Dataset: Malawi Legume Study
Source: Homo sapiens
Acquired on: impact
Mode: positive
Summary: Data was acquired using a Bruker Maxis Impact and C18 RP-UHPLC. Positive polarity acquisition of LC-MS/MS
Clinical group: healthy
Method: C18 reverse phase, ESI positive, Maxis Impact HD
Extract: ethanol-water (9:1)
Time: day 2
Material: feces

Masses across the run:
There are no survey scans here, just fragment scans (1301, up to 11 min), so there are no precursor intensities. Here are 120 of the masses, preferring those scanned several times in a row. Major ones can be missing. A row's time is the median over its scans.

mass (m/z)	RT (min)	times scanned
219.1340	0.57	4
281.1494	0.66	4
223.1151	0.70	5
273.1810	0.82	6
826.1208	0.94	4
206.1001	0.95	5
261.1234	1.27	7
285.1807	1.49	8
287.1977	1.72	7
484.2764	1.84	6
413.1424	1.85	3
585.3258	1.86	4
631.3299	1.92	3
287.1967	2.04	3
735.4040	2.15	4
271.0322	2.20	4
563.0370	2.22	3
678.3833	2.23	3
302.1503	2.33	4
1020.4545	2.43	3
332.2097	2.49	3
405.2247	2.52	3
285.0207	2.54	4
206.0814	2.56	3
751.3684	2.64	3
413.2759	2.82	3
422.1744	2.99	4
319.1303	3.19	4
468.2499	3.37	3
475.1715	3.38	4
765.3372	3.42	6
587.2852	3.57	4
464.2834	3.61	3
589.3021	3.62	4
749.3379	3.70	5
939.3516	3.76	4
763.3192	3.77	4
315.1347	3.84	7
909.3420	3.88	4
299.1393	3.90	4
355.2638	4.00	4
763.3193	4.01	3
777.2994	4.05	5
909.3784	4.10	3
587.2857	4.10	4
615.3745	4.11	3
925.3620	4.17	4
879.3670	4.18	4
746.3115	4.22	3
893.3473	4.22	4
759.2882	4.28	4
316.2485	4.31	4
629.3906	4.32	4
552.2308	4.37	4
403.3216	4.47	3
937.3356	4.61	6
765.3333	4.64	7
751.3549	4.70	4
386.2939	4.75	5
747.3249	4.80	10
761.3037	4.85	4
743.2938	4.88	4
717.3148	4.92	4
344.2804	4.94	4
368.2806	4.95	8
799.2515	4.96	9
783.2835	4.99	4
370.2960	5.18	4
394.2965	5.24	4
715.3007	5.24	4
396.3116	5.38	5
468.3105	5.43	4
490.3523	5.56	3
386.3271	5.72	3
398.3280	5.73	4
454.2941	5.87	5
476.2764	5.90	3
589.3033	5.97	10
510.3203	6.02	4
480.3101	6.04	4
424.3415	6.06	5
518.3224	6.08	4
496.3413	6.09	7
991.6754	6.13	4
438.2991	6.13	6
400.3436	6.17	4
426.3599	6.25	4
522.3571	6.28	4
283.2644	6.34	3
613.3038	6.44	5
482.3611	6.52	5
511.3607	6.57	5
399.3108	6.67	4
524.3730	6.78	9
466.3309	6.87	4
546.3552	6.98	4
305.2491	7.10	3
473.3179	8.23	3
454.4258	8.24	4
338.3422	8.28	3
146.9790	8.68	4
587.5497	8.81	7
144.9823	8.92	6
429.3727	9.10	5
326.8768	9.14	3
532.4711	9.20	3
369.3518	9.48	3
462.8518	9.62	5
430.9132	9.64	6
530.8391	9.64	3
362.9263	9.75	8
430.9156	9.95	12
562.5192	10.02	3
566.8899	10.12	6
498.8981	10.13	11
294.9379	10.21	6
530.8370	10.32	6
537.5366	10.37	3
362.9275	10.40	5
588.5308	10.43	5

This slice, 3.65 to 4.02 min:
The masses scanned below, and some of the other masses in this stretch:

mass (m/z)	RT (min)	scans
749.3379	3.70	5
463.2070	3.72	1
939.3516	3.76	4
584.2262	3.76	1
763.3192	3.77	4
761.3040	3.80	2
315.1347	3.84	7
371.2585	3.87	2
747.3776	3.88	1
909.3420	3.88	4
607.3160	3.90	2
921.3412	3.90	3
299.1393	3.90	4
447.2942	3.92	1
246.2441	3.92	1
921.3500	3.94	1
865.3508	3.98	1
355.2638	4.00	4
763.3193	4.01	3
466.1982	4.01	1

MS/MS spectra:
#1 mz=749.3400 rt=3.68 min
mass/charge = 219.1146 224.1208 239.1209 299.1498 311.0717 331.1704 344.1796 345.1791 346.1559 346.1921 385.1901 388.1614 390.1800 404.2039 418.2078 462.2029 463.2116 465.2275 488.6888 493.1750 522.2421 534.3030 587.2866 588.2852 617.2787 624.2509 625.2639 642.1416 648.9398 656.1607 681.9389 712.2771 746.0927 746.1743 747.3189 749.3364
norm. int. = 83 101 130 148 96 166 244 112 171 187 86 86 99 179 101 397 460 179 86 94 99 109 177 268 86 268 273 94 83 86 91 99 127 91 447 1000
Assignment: Candidate ion formulas, none certain: C40H53N4O6S2+ 0.17. Losses from the precursor: C6H10O5 to 587.2866.

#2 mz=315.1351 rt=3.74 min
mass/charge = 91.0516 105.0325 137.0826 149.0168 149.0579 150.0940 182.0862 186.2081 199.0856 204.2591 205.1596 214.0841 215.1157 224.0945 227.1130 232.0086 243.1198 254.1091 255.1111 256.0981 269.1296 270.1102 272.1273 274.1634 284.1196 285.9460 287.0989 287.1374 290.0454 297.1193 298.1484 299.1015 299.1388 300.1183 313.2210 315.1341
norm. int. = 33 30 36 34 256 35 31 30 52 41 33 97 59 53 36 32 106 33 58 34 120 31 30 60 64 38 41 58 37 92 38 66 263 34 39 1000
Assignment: C17H19N2O4+; most likely C17H18N2O4 as [M+H]+. No structure assigned.

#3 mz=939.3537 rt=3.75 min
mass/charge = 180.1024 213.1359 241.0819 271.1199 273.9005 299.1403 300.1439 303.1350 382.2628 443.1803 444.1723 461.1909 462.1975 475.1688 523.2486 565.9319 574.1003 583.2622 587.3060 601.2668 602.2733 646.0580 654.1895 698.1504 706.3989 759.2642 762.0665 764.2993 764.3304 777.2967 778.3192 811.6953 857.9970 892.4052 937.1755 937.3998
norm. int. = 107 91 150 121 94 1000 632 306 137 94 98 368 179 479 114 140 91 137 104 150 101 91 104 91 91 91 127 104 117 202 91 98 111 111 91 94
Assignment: Losses from the precursor: C6H10O5 to 777.2967.

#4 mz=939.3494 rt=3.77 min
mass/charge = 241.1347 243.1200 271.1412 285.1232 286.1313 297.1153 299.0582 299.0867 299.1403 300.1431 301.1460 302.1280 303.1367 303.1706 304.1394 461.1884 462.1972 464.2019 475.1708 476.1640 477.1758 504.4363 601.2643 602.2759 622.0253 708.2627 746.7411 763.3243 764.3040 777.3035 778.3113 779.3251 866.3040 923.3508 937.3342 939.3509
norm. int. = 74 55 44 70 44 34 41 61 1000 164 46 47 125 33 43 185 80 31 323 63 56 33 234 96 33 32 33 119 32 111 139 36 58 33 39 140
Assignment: Best ion formula, uncertain: C45H55N4O18+. (p = 0.66)

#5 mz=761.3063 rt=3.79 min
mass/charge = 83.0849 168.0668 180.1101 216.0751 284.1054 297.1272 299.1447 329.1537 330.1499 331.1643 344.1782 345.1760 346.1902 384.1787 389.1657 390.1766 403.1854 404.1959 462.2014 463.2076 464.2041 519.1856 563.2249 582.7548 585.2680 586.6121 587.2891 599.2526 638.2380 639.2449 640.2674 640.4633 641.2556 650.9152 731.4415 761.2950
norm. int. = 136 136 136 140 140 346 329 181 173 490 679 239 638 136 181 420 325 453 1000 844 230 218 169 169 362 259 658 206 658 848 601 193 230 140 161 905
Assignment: Losses from the precursor: C6H10O5 to 599.2526. By mass alone: 83.0849 C6H11+.

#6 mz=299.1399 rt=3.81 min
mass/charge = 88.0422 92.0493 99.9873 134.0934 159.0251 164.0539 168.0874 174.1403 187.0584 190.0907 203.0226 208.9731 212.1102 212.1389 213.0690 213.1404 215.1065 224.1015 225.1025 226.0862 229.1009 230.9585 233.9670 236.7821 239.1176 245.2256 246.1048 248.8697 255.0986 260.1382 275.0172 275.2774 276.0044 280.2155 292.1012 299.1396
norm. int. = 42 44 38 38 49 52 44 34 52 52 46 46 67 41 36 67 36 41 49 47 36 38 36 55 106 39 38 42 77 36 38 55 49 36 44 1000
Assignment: Best ion formula, uncertain: C17H19N2O3+. This scan alone may not settle the call.

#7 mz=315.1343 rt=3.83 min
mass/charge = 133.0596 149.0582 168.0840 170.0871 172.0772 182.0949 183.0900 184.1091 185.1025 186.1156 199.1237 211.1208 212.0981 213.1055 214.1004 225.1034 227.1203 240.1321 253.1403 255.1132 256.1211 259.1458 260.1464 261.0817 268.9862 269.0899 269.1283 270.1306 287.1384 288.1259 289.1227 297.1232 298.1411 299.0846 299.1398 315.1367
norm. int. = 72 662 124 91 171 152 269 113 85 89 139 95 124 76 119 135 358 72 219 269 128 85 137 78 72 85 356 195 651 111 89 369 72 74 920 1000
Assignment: C17H19N2O4+; most likely C17H18N2O4 as [M+H]+. No structure assigned.

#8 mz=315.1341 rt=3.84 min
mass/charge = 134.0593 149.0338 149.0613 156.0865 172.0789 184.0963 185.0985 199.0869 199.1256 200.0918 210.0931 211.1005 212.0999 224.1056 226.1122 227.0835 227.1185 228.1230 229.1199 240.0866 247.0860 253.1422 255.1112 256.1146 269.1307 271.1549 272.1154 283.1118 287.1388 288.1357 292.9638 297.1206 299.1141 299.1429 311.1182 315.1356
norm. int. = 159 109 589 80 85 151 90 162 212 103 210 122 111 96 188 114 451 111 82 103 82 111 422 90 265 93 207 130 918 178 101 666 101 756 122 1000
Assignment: Best ion formula, uncertain: C17H19N2O4+. This scan alone may not settle the call.

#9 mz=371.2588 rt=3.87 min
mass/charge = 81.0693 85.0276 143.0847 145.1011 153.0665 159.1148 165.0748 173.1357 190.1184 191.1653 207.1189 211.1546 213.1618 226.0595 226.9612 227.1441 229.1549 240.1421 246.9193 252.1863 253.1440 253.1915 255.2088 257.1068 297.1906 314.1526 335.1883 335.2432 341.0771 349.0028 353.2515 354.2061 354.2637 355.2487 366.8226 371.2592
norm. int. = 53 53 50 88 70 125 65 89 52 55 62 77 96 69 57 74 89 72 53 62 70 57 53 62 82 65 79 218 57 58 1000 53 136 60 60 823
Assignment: Best ion formula, uncertain: C24H35O3+.

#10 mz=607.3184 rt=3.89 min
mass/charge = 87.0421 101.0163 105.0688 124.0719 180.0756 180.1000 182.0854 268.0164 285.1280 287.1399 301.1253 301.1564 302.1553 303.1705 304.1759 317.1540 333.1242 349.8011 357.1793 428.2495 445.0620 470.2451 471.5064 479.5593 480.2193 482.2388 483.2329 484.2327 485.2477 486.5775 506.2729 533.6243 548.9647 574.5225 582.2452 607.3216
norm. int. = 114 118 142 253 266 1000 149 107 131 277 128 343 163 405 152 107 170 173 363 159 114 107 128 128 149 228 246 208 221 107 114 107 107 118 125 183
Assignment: Best ion formula, uncertain: C33H43N4O7+. (p = 0.71) Likely class: Tetrapyrroles and derivatives. This scan alone may not settle the call.

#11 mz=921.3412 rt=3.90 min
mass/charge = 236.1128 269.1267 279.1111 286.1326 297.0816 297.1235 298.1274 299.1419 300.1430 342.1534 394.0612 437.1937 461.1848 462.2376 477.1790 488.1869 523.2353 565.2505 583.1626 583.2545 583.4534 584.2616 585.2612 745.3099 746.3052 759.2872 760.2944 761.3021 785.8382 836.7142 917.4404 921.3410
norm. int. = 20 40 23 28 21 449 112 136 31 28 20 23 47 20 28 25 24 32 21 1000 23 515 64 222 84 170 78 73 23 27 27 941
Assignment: Best ion formula, uncertain: C42H58NaO21+. This scan alone may not settle the call. (p = 0.75)

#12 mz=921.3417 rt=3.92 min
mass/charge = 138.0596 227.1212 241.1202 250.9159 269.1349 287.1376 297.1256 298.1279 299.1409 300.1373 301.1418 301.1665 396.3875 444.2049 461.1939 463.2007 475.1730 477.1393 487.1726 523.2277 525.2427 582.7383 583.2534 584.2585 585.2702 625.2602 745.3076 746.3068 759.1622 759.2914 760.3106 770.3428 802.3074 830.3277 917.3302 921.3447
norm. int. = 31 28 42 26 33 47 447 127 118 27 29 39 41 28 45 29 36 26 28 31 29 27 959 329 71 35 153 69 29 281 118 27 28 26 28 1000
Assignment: Losses from the precursor: C6H10O5 to 759.2914, C6H8O6 to 745.3076.

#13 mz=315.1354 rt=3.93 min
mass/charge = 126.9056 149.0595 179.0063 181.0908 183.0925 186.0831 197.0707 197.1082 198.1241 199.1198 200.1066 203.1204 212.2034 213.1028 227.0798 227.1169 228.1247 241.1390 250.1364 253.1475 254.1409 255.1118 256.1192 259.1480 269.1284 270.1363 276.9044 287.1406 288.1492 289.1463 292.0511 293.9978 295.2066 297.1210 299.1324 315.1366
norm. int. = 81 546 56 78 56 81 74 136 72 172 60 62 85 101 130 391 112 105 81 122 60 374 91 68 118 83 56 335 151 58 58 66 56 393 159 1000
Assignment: C17H19N2O4+; most likely C17H18N2O4 as [M+H]+. No structure assigned. (p = 0.82)

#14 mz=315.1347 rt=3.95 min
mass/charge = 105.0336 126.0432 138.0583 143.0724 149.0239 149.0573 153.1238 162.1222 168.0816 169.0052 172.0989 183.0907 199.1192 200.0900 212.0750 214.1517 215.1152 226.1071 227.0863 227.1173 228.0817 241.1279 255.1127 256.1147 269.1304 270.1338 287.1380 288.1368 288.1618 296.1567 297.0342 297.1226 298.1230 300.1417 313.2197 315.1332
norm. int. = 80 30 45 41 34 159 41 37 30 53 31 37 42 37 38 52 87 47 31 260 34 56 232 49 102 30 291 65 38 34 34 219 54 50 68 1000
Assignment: C17H19N2O4+; most likely C17H18N2O4 as [M+H]+. No structure assigned. (p = 0.84)

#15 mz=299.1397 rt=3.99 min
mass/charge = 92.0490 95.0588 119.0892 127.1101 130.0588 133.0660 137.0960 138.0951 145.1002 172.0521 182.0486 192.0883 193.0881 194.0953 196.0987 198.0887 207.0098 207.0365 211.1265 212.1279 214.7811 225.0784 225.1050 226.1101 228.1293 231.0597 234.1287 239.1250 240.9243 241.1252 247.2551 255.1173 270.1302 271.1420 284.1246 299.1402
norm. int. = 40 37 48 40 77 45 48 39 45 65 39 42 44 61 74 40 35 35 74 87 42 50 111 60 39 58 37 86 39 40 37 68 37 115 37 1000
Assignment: C17H19N2O3+; most likely C17H18N2O3 as [M+H]+. No structure assigned.

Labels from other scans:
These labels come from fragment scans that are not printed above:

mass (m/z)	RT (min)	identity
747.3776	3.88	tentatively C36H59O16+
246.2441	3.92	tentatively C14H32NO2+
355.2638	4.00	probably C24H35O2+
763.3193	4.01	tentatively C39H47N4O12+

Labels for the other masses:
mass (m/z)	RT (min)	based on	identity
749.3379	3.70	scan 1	unlabelled
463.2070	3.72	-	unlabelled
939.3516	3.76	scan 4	tentatively C45H55N4O18+
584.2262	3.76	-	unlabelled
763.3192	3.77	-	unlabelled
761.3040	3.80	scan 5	unlabelled
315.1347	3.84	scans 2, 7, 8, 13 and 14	probably C17H18N2O4 [M+H]+
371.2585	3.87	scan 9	tentatively C24H35O3+
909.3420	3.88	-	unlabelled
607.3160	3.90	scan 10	tentatively C33H43N4O7+
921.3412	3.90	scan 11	tentatively C42H58NaO21+
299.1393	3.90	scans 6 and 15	probably C17H18N2O3 [M+H]+
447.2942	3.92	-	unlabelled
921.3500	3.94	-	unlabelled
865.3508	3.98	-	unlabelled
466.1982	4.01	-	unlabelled